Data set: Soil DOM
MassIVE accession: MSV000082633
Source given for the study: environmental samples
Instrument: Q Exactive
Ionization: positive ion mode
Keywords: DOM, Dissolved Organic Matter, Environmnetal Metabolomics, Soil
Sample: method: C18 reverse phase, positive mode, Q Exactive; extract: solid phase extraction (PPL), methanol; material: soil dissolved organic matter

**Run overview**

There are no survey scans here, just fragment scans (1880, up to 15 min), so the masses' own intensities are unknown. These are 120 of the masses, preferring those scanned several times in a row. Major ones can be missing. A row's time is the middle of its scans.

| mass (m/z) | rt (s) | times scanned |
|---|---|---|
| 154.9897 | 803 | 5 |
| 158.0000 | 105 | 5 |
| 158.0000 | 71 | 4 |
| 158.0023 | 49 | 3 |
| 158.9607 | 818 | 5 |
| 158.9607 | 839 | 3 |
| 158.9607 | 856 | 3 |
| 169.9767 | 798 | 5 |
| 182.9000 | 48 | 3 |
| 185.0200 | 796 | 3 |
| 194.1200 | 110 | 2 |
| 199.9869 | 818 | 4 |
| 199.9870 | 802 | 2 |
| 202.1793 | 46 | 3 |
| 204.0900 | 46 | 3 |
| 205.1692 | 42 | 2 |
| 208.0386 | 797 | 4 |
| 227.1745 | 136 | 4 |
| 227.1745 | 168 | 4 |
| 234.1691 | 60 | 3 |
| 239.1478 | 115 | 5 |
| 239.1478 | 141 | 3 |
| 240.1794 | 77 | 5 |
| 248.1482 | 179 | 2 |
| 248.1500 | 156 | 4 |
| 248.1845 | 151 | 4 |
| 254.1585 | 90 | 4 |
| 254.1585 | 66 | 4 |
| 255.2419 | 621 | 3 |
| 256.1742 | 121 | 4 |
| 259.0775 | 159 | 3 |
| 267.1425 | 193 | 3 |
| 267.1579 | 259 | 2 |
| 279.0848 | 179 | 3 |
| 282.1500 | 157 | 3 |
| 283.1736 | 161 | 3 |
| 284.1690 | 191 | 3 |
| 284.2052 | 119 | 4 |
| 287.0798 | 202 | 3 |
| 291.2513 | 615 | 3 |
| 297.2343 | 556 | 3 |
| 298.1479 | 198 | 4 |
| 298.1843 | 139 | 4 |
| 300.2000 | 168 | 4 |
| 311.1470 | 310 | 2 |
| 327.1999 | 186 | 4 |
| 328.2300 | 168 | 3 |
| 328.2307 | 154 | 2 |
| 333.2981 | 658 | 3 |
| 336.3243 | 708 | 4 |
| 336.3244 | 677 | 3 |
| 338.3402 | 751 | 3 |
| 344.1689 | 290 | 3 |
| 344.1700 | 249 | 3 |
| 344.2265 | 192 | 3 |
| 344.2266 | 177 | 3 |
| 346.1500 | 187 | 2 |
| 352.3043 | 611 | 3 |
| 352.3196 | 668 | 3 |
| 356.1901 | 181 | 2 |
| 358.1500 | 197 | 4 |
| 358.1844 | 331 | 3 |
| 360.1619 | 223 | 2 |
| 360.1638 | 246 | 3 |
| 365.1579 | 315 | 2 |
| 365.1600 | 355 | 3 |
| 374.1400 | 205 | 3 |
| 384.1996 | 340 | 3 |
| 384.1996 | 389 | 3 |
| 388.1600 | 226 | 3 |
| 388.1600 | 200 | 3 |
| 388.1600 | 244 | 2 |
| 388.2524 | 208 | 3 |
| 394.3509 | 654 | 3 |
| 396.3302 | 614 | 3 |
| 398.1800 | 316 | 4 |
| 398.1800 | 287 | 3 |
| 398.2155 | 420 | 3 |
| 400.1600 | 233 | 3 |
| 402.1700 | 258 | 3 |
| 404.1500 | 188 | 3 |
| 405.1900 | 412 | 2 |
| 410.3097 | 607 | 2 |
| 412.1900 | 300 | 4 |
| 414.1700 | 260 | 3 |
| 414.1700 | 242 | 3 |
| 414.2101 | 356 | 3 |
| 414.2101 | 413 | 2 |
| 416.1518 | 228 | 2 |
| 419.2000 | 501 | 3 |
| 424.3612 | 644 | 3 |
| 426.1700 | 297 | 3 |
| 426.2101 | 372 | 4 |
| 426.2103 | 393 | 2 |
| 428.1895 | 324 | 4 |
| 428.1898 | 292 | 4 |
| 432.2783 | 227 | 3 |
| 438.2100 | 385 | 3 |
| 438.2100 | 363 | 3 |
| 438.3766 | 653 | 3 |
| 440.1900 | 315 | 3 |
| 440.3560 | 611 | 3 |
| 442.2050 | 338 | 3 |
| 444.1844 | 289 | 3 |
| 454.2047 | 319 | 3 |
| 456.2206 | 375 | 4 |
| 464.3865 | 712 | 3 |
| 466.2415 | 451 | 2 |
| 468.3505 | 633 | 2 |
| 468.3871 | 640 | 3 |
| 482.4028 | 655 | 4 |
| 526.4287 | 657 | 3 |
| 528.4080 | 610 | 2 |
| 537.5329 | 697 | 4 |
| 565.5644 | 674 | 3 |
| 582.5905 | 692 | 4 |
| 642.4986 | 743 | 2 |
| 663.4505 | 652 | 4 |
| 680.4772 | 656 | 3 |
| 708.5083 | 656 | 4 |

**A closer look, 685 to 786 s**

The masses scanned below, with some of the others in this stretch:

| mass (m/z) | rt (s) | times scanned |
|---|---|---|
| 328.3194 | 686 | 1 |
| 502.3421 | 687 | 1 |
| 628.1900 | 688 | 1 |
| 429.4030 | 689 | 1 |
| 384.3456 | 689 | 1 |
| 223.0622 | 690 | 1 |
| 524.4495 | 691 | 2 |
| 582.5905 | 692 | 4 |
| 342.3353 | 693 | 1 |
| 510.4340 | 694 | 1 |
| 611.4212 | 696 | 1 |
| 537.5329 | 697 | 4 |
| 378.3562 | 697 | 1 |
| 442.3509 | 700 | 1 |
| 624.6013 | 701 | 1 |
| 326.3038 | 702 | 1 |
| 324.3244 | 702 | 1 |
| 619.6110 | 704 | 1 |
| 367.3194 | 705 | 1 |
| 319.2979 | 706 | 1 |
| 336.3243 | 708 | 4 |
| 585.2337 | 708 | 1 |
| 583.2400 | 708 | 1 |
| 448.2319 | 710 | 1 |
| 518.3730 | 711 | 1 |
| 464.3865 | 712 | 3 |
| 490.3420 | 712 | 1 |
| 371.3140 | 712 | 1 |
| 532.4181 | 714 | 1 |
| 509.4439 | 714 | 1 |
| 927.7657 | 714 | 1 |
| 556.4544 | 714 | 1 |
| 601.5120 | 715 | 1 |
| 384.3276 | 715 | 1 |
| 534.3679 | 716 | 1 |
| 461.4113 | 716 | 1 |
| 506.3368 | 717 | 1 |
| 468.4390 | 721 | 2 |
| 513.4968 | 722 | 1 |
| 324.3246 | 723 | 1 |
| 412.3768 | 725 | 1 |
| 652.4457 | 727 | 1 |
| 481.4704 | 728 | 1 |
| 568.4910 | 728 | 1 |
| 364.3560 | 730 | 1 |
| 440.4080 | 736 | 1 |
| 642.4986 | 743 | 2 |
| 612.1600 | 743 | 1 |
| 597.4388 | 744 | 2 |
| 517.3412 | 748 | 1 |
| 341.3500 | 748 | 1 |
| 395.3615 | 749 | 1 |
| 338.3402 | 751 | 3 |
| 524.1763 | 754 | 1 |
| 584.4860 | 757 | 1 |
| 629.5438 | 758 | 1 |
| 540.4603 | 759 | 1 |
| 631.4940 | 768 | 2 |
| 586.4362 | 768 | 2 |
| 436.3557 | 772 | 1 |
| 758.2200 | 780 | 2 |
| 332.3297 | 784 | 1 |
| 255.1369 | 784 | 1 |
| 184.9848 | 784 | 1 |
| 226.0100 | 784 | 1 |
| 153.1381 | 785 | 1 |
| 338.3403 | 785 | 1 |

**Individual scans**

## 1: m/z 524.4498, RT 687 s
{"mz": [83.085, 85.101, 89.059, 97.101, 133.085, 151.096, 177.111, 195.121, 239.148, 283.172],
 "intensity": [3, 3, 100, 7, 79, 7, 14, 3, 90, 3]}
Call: C28H62NO7+; most likely C28H58O7 as [M+NH4]+. No structure assigned. Estimated probability 0.78.
Possible structures for C28H58O7 [M+NH4]+ (probability): 0.24 CCCCCCCCCCCCCCCCOCCOCCOCCOCCOCCOCCO; 0.03 CCCCCCCCCCCCCCCCC(O)COCCOCCOCCOCCOCCO (in silico); 0.73 not listed

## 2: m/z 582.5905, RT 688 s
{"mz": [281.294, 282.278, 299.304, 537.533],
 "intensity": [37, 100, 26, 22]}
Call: Losses from the precursor: C2H7N to 537.533. Tentatively N-[2-(hexadecanoylamino)ethyl]octadecanamide, CCCCCCCCCCCCCCCCCC(=O)NCCNC(=O)CCCCCCCCCCCCCCC or a related isomer (C36H72N2O2, [M+NH4]+). Estimated probability 0.65.

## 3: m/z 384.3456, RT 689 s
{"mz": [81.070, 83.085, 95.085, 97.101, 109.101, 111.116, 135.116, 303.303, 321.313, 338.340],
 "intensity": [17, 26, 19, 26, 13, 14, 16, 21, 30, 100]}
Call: C23H46NO3+; most likely C23H45NO3 as [M+H]+. No structure assigned. Estimated probability 0.98.
Possible structures for C23H45NO3 [M+H]+ (probability): 0.14 23-amino-23-oxotricosanoic acid, NC(=O)CCCCCCCCCCCCCCCCCCCCCC(=O)O; 0.86 not listed

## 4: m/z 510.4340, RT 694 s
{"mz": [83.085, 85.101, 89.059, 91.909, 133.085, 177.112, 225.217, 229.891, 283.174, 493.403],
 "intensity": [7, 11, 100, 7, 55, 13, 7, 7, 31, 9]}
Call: C27H60NO7+; most likely C27H56O7 as [M+NH4]+. No structure assigned. Estimated probability 0.96. Likely class: Organooxygen compounds.
Possible structures for C27H56O7 [M+NH4]+ (probability): 0.50 CCCCCCCCCCCCCCCOCCOCCOCCOCCOCCOCCO; 0.50 not listed

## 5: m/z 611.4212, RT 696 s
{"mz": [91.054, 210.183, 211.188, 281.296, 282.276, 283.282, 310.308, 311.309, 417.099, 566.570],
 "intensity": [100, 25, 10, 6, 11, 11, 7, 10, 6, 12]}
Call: Fragments with one fitting formula: 91.054 C7H7+. No confident formula. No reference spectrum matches.

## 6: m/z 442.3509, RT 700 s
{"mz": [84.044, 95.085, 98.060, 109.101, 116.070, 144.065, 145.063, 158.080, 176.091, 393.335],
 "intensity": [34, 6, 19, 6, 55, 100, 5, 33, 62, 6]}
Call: C25H48NO5+; most likely C25H47NO5 as [M+H]+. No structure assigned. Estimated probability 0.99.
Possible structures for C25H47NO5 [M+H]+ (probability): 0.46 dimethyl (2S)-2-(octadecanoylamino)pentanedioate, CCCCCCCCCCCCCCCCCC(=O)NC(CCC(=O)OC)C(=O)OC; 0.54 not listed

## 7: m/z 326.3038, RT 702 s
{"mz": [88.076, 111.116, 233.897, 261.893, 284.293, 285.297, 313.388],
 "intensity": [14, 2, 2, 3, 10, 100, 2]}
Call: Losses from the precursor: C2H2O to 284.293. Fragments with one fitting formula: 88.076 C4H10NO+. No confident formula. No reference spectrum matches.

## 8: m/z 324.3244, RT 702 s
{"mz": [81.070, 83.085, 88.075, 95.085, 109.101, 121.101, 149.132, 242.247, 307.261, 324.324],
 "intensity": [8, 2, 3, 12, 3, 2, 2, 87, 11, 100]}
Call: C21H42NO+; most likely C21H41NO as [M+H]+. No structure assigned. Estimated probability 0.79.
Possible structures for C21H41NO [M+H]+ (probability): 0.15 CCCCCCCCCCCCCCC(=O)NC1CCCCC1 (in silico); 0.85 not listed

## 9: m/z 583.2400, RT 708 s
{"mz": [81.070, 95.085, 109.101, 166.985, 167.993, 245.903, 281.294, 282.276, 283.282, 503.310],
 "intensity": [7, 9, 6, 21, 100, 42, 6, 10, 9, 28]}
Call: Fragments with one fitting formula: 109.101 C8H13+, 95.085 C7H11+, 81.070 C6H9+. No confident formula. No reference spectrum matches.

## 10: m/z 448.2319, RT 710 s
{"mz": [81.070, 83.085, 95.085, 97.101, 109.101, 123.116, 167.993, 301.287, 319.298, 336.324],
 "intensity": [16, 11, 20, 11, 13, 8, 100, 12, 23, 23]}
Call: Fragments with one fitting formula: 109.101 C8H13+, 97.101 C7H13+, 95.085 C7H11+, 83.085 C6H11+, 81.070 C6H9+. No confident formula. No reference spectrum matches.

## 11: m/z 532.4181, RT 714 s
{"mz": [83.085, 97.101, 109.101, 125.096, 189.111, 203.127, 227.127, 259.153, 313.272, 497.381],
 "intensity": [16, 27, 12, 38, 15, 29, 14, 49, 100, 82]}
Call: Ion formula probably C29H58NO7+.

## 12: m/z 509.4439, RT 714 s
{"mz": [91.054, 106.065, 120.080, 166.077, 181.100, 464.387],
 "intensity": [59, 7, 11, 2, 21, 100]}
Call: Ion formula probably C34H57N2O+. Estimated probability 0.71.
Possible structures for C34H53NO [M+NH4]+ (probability): 0.16 CCCCCCCCCCCCCCCCCCCC(=O)N(Cc1ccccc1)Cc1ccccc1 (in silico); 0.84 not listed

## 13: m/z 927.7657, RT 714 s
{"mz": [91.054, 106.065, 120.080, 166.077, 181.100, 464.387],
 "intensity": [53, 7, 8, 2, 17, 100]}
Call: C64H99N2O2+; most likely C32H49NO as [2M+H]+. No structure assigned. Another ion of the same compound would help confirm this. Estimated probability 0.84.

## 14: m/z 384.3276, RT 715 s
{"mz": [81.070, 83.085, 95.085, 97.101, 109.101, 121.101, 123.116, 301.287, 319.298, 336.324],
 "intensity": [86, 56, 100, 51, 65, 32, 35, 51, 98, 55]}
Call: C23H46NOS+; most likely C23H45NOS as [M+H]+. No structure assigned. Estimated probability 0.85.

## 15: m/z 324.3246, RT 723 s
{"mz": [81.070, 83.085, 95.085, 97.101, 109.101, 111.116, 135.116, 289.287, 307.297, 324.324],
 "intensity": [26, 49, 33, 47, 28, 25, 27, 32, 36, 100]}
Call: Losses from the precursor: NH3 to 307.297, H2O + NH3 to 289.287. Likely the lipid FA 21:1 amide (C21H41NO, [M+H]+). Estimated probability 0.73.

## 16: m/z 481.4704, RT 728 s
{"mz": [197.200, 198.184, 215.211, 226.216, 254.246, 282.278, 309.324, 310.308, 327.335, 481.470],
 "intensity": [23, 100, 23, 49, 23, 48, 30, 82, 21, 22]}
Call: C30H61N2O2+; most likely C30H60N2O2 as [M+H]+. No structure assigned. Estimated probability 0.95.

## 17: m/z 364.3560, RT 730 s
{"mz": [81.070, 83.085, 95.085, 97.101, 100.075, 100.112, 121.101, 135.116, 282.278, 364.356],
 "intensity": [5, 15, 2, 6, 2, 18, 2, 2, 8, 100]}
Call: C24H46NO+; most likely C24H45NO as [M+H]+. No structure assigned. Estimated probability 0.87.

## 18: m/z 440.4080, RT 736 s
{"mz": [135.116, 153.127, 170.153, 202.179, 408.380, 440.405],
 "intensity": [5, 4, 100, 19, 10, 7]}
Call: Tentatively 9-(octadecylamino)-9-oxononanoic acid, CCCCCCCCCCCCCCCCCCNC(=O)CCCCCCCC(=O)O or a related isomer (C27H53NO3, [M+H]+). Estimated probability 0.50.

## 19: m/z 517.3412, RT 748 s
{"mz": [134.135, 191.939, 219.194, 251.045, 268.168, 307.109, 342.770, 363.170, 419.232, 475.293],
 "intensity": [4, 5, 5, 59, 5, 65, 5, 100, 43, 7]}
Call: C31H50O4P+; most likely C31H49O4P as [M+H]+. No structure assigned. Estimated probability 0.92. Likely class: Organic phosphoric acids and derivatives.
Possible structures for C31H49O4P [M+H]+ (probability): 0.14 CC(C)OP(=O)(Oc1ccc(C(C)(C)C)cc1C(C)(C)C)Oc1ccc(C(C)(C)C)cc1C(C)(C)C (in silico); 0.06 CCCOP(=O)(Oc1ccc(C(C)(C)C)cc1C(C)(C)C)Oc1ccc(C(C)(C)C)cc1C(C)(C)C (in silico); 0.80 not listed

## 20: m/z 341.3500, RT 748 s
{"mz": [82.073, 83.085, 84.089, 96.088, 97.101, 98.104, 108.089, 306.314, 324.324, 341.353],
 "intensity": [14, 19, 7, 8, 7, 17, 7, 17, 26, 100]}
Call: Losses from the precursor: NH3 to 324.324, H2O + NH3 to 306.314. Fragments with one fitting formula: 97.101 C7H13+, 83.085 C6H11+. No confident formula. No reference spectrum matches.

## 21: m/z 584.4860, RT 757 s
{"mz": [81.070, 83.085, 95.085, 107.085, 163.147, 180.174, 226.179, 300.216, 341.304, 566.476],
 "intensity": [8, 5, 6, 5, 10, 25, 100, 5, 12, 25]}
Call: C34H66NO6+; most likely C34H65NO6 as [M+H]+. No structure assigned. Estimated probability 0.99.
Possible structures for C34H65NO6 [M+H]+ (probability): 0.13 CCCCCCCCCCCCCCCCCC(=O)OC(CO)COC(=O)CCCCCCCCCCCC(N)=O (in silico); 0.87 not listed

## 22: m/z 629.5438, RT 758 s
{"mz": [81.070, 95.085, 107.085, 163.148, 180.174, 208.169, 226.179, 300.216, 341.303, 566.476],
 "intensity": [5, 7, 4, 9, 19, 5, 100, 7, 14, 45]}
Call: C36H73N2O6+; most likely C36H69NO6 as [M+NH4]+. No structure assigned. Estimated probability 0.95.
Possible structures for C36H69NO6 [M+NH4]+ (probability): 0.13 CCCCCCCCCCCCCCCCCCCC(=O)OC(CO)COC(=O)CCCCCCCCCCCC(N)=O (in silico); 0.87 not listed

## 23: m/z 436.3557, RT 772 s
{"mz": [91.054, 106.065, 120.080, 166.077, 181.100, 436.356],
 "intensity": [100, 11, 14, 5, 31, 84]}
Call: Ion formula C30H46NO+; adduct and structure open. Estimated probability 1.00.

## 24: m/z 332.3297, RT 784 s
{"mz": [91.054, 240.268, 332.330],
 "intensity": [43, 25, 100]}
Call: Benzyl-dimethyl-tetradecylammonium, CCCCCCCCCCCCCC[N+](C)(C)Cc1ccccc1 or a close isomer (C23H42N, [M]+). Estimated probability 0.97. Likely class: Benzene and substituted derivatives.

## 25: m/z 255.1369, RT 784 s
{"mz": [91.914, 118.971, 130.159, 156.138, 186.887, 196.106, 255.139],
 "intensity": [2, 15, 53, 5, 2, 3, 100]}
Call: Fragments with one fitting formula: 130.159 C8H20N+. No confident formula. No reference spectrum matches.

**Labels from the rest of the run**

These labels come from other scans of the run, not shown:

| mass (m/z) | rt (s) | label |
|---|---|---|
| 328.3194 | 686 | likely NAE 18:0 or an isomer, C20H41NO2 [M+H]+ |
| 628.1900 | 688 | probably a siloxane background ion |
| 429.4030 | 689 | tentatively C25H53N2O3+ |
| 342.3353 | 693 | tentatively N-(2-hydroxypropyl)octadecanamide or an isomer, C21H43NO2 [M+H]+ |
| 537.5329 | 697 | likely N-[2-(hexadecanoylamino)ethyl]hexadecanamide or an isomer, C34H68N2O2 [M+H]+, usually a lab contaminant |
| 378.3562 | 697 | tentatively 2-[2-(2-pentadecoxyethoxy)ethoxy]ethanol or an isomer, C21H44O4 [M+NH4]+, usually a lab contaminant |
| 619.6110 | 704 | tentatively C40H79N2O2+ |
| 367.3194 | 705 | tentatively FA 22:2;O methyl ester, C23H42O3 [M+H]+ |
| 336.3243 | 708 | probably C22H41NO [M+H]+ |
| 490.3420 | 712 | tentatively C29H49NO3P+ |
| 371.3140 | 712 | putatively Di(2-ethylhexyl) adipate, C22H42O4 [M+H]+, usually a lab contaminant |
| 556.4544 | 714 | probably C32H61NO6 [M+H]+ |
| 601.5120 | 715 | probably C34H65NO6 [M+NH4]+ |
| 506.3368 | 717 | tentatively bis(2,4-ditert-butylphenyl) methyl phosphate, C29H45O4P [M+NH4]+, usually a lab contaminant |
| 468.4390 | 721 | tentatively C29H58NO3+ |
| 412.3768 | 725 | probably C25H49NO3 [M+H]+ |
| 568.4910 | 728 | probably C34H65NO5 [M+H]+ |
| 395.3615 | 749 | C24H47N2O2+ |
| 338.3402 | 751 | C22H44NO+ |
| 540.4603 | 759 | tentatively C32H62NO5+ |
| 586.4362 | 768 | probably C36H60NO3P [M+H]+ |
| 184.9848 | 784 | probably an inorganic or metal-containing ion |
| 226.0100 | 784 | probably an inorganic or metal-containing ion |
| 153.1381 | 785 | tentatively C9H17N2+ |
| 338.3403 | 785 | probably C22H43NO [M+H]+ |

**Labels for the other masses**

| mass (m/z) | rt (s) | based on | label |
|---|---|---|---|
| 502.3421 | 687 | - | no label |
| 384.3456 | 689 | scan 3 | probably C23H45NO3 [M+H]+ |
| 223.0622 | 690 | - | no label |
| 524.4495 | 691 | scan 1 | probably C28H58O7 [M+NH4]+ |
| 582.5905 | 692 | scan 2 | tentatively N-[2-(hexadecanoylamino)ethyl]octadecanamide or an isomer, C36H72N2O2 [M+NH4]+, usually a lab contaminant |
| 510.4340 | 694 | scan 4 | probably C27H56O7 [M+NH4]+ |
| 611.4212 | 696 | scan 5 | no label |
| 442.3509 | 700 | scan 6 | probably C25H47NO5 [M+H]+ |
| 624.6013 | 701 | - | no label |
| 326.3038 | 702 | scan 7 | no label |
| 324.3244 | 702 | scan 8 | probably C21H41NO [M+H]+ |
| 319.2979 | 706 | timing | probably [M+H-NH3]+ of the molecule that gives 336.3243 (C22H41NO) |
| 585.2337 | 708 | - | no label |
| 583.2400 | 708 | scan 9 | no label |
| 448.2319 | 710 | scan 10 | no label |
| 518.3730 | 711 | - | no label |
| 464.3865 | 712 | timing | probably [M+H]+ of the molecule that gives 927.7657 (C32H49NO) |
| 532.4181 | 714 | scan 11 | tentatively C29H58NO7+ |
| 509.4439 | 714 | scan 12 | tentatively C34H57N2O+ |
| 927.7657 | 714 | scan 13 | probably C32H49NO [2M+H]+ |
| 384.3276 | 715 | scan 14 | probably C23H45NOS [M+H]+ |
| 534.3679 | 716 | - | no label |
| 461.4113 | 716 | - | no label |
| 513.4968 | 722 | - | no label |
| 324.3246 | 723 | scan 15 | likely FA 21:1 amide, C21H41NO [M+H]+ |
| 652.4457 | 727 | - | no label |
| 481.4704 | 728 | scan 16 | probably C30H60N2O2 [M+H]+ |
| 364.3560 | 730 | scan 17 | probably C24H45NO [M+H]+ |
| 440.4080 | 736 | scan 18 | tentatively 9-(octadecylamino)-9-oxononanoic acid or an isomer, C27H53NO3 [M+H]+ |
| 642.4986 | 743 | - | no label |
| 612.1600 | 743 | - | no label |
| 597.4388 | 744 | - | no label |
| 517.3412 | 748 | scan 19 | probably C31H49O4P [M+H]+ |
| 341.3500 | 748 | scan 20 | no label |
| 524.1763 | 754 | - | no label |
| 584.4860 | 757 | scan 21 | probably C34H65NO6 [M+H]+ |
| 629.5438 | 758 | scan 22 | probably C36H69NO6 [M+NH4]+ |
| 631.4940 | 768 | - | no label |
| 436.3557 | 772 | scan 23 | C30H46NO+ |
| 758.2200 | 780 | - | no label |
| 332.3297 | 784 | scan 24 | Benzyl-dimethyl-tetradecylammonium or an isomer, C23H42N [M]+, usually a lab contaminant |
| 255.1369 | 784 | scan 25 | no label |

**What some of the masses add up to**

- At 708 s, 2 masses probably come from one molecule, C22H41NO: 336.3243 [M+H]+ and 319.2979 [M+H-NH3]+.
- At 714 s, 2 masses probably come from one molecule, C32H49NO: 927.7657 [2M+H]+ and 464.3865 [M+H]+.